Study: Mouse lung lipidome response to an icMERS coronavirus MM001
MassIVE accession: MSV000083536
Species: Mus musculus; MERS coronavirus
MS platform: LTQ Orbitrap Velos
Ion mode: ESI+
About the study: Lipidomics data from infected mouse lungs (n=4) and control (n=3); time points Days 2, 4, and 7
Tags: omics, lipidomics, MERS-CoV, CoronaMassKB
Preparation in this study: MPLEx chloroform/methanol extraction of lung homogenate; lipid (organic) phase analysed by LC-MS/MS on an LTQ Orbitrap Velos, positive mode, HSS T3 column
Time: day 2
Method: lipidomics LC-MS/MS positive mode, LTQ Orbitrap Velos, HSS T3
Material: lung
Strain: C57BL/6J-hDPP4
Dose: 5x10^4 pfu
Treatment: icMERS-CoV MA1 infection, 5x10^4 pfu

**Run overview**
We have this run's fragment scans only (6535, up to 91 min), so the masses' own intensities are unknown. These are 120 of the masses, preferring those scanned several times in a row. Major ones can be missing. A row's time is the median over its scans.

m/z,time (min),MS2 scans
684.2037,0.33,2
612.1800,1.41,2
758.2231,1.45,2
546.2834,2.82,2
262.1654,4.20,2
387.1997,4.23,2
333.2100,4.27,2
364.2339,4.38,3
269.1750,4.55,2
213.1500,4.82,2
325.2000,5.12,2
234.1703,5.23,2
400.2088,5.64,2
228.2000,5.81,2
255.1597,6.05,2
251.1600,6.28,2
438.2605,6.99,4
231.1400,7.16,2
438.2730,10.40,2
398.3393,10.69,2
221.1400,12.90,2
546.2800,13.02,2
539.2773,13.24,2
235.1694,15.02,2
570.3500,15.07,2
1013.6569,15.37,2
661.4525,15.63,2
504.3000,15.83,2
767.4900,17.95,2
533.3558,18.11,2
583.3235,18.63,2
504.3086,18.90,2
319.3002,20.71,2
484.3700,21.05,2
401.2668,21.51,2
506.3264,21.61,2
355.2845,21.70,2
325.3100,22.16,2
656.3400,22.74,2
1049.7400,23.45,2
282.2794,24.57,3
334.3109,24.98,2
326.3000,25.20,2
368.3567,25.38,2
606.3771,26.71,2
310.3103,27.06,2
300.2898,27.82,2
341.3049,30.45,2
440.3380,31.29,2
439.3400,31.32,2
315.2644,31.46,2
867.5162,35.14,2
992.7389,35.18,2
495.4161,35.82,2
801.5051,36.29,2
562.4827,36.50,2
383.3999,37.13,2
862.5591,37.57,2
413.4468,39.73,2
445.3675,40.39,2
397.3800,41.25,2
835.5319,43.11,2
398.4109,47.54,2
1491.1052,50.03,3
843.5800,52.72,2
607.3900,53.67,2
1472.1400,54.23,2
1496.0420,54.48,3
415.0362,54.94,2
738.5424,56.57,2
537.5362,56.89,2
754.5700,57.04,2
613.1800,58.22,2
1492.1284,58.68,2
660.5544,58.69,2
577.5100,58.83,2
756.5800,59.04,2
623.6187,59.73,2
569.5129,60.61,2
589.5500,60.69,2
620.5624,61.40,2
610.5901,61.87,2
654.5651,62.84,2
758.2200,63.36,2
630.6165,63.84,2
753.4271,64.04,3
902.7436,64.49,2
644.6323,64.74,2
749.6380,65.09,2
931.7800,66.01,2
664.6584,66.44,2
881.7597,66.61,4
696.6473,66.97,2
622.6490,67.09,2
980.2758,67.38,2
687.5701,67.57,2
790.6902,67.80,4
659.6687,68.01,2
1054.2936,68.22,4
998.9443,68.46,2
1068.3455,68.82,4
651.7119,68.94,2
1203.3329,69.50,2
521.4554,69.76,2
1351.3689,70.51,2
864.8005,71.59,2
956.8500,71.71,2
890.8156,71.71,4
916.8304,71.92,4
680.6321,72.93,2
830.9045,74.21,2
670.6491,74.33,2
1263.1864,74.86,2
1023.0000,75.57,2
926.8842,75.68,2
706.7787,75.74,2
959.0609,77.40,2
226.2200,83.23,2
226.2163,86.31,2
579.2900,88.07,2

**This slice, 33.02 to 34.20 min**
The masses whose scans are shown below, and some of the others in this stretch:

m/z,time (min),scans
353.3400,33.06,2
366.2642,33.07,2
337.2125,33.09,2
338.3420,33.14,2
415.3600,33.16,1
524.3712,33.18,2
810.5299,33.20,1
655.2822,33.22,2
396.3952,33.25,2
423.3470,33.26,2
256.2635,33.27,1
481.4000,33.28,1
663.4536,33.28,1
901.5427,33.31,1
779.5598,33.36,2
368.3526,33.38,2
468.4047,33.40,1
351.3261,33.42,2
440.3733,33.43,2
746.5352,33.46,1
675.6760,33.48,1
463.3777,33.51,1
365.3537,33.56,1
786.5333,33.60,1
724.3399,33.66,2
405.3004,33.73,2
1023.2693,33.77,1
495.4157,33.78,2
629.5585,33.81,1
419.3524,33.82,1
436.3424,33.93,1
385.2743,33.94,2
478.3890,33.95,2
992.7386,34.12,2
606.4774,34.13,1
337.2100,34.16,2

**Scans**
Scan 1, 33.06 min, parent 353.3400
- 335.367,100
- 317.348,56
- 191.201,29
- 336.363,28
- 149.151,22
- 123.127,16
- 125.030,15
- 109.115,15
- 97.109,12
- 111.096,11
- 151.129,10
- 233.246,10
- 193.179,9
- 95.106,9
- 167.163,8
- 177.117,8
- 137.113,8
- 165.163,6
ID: The ion is C23H45O2+. A better scan would help confirm this. Much of the strong signal is not assigned to this ion.

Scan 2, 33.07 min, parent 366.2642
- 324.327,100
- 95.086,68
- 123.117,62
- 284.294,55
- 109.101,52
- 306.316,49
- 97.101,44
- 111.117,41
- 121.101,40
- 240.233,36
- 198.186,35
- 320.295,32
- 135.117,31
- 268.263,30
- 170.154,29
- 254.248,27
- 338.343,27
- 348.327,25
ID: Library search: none. No formula scored well. Low-mass fragments fit 135.117 C10H15+, 123.117 C9H15+, 121.101 C9H13+, 111.117 C8H15+, 109.101 C8H13+, 97.101 C7H13+, 95.086 C7H11+.

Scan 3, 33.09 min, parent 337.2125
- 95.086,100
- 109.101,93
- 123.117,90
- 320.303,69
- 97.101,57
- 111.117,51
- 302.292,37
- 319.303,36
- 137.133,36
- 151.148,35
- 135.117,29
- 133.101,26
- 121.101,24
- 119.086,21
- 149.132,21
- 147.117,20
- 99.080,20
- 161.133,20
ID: Best ion formula, uncertain: C18H29N2O4+. The call may need more than this one scan. (p = 0.62).
Peaks: 161.133: C12H17+ loss of C6H12N2O4; 151.148: C11H19+ loss of C7H10N2O4; 149.132: C11H17+ loss of C7H12N2O4; 147.117: C11H15+ loss of C7H14N2O4; 137.133: C10H17+; 135.117: C10H15+; 133.101: C10H13+; 123.117: C9H15+; 121.101: C9H13+; 119.086: C9H11+; 111.117: C8H15+; 109.101: C8H13+; 99.080: C6H11O+; 97.101: C7H13+; 95.086: C7H11+

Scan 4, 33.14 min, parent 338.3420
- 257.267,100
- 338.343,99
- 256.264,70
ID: Best ion formula, uncertain: C22H44NO+.

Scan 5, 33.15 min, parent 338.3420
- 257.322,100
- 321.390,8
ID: Best ion formula, uncertain: C22H44NO+.

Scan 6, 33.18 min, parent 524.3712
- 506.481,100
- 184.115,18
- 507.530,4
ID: The ion is C26H55NO7P+. A better scan would help confirm this. Much of the strong signal is not assigned to this ion.

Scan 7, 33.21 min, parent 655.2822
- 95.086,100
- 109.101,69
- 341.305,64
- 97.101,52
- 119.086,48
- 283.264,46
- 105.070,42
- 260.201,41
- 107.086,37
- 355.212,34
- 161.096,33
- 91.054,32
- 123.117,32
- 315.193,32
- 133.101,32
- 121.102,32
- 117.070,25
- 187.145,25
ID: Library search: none. No formula scored well. Low-mass fragments fit 133.101 C10H13+, 123.117 C9H15+, 121.102 C9H13+, 119.086 C9H11+, 117.070 C9H9+, 109.101 C8H13+, 107.086 C8H11+, 105.070 C8H9+, 97.101 C7H13+, 95.086 C7H11+, 91.054 C7H7+.

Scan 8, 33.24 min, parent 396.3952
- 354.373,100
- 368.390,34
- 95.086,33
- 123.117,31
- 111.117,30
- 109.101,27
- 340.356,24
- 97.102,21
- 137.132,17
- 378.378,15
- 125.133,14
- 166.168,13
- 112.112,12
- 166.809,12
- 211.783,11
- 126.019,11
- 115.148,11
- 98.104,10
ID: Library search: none. Tentative formulas, best first: C24H50N3O+ 0.10. Low-mass fragments fit 137.132 C10H17+, 126.019 C5H4NO3+, 125.133 C9H17+, 123.117 C9H15+, 115.148 C8H19+, 112.112 C7H14N+, 111.117 C8H15+, 109.101 C8H13+, 97.102 C7H13+, 95.086 C7H11+.

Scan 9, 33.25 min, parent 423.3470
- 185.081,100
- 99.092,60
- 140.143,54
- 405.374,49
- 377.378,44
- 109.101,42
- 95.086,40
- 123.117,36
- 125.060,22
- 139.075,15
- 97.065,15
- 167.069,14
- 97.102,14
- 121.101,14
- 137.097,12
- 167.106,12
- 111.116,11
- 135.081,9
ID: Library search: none. No formula scored well. Low-mass fragments fit 140.143 C9H18N+, 137.097 C9H13O+, 123.117 C9H15+, 111.116 C8H15+, 109.101 C8H13+, 99.092 C5H11N2+, 97.102 C7H13+, 95.086 C7H11+.

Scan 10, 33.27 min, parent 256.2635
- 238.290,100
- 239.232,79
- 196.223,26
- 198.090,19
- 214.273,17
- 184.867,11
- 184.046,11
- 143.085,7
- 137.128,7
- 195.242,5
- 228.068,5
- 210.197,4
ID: Best ion formula, uncertain: C16H34NO+. A better scan would help confirm this.

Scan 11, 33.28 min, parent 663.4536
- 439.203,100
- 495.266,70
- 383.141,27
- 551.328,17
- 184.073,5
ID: Likely Tris(2,4-di-tert-butylphenyl)phosphate, CC(C)(C)c1ccc(OP(=O)(Oc2ccc(C(C)(C)C)cc2C(C)(C)C)Oc2ccc(C(C)(C)C)cc2C(C)(C)C)c(C(C)(C)C)c1 or a close isomer (C42H63O4P, [M+H]+). (p = 0.83).
Peaks: 551.328: C34H48O4P+ loss of C8H16; 495.266: C30H40O4P+ loss of C12H24; 439.203: C26H32O4P+; 383.141: C22H24O4P+
Ranked candidates for C42H63O4P [M+H]+: Tris(2,4-di-tert-butylphenyl)phosphate, CC(C)(C)c1ccc(OP(=O)(Oc2ccc(C(C)(C)C)cc2C(C)(C)C)Oc2ccc(C(C)(C)C)cc2C(C)(C)C)c(C(C)(C)C)c1 (0.43); tris(3,5-ditert-butylphenyl) phosphate, CC(C)(C)c1cc(OP(=O)(Oc2cc(C(C)(C)C)cc(C(C)(C)C)c2)Oc2cc(C(C)(C)C)cc(C(C)(C)C)c2)cc(C(C)(C)C)c1 (0.03); other (0.54)

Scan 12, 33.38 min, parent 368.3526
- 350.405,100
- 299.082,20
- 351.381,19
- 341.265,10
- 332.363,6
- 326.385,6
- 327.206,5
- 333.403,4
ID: Best ion formula, uncertain: C23H46NO2+. Much of the strong signal is not assigned to this ion.

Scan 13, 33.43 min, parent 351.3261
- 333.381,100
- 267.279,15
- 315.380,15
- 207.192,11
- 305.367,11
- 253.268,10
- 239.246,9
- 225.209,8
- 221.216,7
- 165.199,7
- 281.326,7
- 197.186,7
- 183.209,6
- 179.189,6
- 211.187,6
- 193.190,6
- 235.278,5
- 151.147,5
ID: The ion is C23H43O2+. A better scan would help confirm this. Much of the strong signal is not assigned to this ion.

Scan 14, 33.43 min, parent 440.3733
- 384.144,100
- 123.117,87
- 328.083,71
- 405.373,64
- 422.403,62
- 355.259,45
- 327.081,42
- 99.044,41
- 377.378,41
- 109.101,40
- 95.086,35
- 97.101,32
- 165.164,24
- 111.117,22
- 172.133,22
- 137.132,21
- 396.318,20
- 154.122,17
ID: Best ion formula, uncertain: C26H50NO4+.

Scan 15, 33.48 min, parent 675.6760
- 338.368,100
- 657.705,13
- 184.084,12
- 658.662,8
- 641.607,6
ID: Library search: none. Tentative formulas, best first: C44H87N2O2+ 0.14.

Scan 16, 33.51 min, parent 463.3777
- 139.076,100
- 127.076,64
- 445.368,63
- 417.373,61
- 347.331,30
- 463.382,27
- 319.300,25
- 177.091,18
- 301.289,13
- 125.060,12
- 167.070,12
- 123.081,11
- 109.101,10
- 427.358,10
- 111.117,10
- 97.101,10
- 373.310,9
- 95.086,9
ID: The ion is C29H51O4+. (p = 0.99).
Peaks: 463.382: C29H51O4+ (precursor); 445.368: C29H49O3+ loss of H2O; 427.358: C29H47O2+ loss of 2 H2O; 417.373: C28H49O2+ loss of CH2O2; 373.310: C25H41O2+ loss of C4H10O2; 347.331: C24H43O+ loss of C5H8O3; 319.300: C22H39O+ loss of C7H12O3; 301.289: C22H37+ loss of C7H14O4; 177.091: C11H13O2+; 167.070: C9H11O3+; 139.076: C8H11O2+; 127.076: C7H11O2+; 125.060: C7H9O2+; 123.081: C8H11O+; 111.117: C8H15+; 109.101: C8H13+; 97.101: C7H13+; 95.086: C7H11+

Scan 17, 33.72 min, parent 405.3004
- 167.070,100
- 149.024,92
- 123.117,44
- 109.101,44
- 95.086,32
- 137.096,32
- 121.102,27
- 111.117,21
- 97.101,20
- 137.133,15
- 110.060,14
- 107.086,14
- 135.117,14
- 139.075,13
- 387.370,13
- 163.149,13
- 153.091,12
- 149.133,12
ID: Best ion formula, uncertain: C25H41O4+. A better scan would help confirm this. (p = 0.65).
Peaks: 167.070: C9H11O3+; 163.149: C12H19+; 153.091: C9H13O2+; 149.133: C11H17+; 149.024: C8H5O3+; 139.075: C8H11O2+; 137.133: C10H17+; 137.096: C9H13O+; 135.117: C10H15+; 123.117: C9H15+; 121.102: C9H13+; 111.117: C8H15+; 109.101: C8H13+; 107.086: C8H11+; 97.101: C7H13+; 95.086: C7H11+

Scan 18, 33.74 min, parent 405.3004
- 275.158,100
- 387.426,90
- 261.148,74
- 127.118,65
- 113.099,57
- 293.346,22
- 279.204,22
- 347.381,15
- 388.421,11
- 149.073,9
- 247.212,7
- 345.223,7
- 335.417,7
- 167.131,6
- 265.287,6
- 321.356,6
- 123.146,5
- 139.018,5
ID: Best ion formula, uncertain: C25H41O4+. Much of the strong signal is not assigned to this ion.

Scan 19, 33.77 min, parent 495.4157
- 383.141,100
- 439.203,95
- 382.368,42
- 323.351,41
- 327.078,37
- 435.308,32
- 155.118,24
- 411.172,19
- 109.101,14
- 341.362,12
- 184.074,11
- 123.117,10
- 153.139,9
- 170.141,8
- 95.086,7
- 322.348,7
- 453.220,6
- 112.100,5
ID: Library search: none. No formula scored well. Low-mass fragments fit 153.139 C9H17N2+, 123.117 C9H15+, 109.101 C8H13+, 95.086 C7H11+.

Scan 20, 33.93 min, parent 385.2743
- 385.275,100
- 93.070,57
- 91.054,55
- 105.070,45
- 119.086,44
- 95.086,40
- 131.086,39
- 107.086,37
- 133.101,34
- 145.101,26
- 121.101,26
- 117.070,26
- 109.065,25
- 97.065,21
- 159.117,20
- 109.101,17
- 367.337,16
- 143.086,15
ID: The ion is C25H37O3+. (p = 1.00).
Peaks: 385.275: C25H37O3+ (precursor); 159.117: C12H15+; 145.101: C11H13+; 143.086: C11H11+; 133.101: C10H13+; 131.086: C10H11+; 121.101: C9H13+; 119.086: C9H11+; 117.070: C9H9+; 109.101: C8H13+; 109.065: C7H9O+; 107.086: C8H11+; 105.070: C8H9+; 97.065: C6H9O+; 95.086: C7H11+; 93.070: C7H9+; 91.054: C7H7+

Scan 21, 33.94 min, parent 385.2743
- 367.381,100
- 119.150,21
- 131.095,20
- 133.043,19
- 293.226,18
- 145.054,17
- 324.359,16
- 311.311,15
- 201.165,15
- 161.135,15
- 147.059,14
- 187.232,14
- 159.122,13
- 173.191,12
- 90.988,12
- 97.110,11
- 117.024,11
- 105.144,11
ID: The ion is C25H37O3+. A better scan would help confirm this.

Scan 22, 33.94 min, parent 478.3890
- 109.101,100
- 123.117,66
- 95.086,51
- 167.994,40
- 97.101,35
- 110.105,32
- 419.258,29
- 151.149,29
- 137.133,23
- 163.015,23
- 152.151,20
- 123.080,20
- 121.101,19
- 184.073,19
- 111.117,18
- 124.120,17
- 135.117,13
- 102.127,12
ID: The ion is C29H52NO4+. (p = 1.00).
Peaks: 151.149: C11H19+; 137.133: C10H17+; 135.117: C10H15+; 123.117: C9H15+; 123.080: C8H11O+; 121.101: C9H13+; 111.117: C8H15+; 109.101: C8H13+; 102.127: C6H16N+; 97.101: C7H13+; 95.086: C7H11+

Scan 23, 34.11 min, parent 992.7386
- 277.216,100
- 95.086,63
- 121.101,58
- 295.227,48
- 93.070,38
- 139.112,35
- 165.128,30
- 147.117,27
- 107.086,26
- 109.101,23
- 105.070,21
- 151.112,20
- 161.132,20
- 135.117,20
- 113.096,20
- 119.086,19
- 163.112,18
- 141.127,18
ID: Best ion formula, uncertain: C57H102NO12+.
Peaks: 295.227: C18H31O3+; 277.216: C18H29O2+; 165.128: C11H17O+; 163.112: C11H15O+; 161.132: C12H17+; 151.112: C10H15O+; 147.117: C11H15+; 141.127: C9H17O+; 139.112: C9H15O+; 135.117: C10H15+; 121.101: C9H13+; 119.086: C9H11+; 113.096: C7H13O+; 109.101: C8H13+; 107.086: C8H11+; 105.070: C8H9+; 95.086: C7H11+; 93.070: C7H9+

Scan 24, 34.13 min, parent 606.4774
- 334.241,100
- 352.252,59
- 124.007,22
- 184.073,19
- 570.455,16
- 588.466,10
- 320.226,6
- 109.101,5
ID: C33H68NO6S+; most likely C33H67NO6S as [M+H]+. No structure assigned. (p = 0.85). Likely class: Fatty Acyls.
Peaks: 588.466: C33H66NO5S+ loss of H2O; 570.455: C33H64NO4S+ loss of 2 H2O; 352.252: C17H38NO4S+; 334.241: C17H36NO3S+; 320.226: C16H34NO3S+; 124.007: C2H6NO3S+; 109.101: C8H13+
Ranked candidates for C33H67NO6S [M+H]+: CC(C)CCCCCCCCCCCC(O)C(=O)NC(CS(=O)(=O)O)C(O)CCCCCCCCCCCC(C)C (in silico) (0.07); CCCCCCCCCCCCCCC(O)C(=O)NC(CS(=O)(=O)O)C(O)CCCCCCCCCCCCCC (0.04); other (0.89)

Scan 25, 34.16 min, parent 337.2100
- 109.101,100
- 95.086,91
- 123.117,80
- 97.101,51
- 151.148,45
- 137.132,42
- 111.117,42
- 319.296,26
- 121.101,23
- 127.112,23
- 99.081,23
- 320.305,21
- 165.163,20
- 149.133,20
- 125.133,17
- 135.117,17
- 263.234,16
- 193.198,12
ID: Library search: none. Tentative formulas, best first: C18H29N2O4+ 0.09. Low-mass fragments fit 151.148 C11H19+, 149.133 C11H17+, 137.132 C10H17+, 135.117 C10H15+, 125.133 C9H17+, 123.117 C9H15+, 121.101 C9H13+, 111.117 C8H15+, 109.101 C8H13+, 97.101 C7H13+, 95.086 C7H11+.

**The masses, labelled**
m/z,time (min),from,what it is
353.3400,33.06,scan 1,probably C23H45O2+ (the spectrum may be mixed)
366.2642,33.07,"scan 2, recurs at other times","no label (perhaps background, or a peak's tail)"
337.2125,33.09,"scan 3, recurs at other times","tentatively C18H29N2O4+ (perhaps background, or a peak's tail)"
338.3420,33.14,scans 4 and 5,tentatively C22H44NO+
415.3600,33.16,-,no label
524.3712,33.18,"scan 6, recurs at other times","probably C26H55NO7P+ (the spectrum may be mixed) (perhaps background, or a peak's tail)"
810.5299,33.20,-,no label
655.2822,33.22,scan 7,no label
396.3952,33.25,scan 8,no label
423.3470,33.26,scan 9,no label
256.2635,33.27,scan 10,tentatively C16H34NO+
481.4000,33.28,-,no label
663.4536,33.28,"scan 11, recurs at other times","likely Tris(2,4-di-tert-butylphenyl)phosphate or an isomer, C42H63O4P [M+H]+, usually a lab contaminant (perhaps background, or a peak's tail)"
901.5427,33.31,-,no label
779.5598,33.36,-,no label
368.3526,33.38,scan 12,tentatively C23H46NO2+ (the spectrum may be mixed)
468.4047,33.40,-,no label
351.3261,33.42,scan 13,probably C23H43O2+ (the spectrum may be mixed)
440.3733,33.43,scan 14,tentatively C26H50NO4+
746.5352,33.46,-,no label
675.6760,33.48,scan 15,no label
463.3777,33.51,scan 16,C29H51O4+
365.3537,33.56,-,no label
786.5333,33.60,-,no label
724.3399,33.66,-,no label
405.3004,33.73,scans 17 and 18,tentatively C25H41O4+
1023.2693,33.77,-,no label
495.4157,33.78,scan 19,no label
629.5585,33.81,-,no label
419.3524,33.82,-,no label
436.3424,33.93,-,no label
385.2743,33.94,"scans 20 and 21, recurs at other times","C25H37O3+ (perhaps background, or a peak's tail)"
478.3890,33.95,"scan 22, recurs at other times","C29H52NO4+ (perhaps background, or a peak's tail)"
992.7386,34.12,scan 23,tentatively C57H102NO12+
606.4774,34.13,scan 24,probably C33H67NO6S [M+H]+
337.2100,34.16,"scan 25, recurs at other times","no label (perhaps background, or a peak's tail)"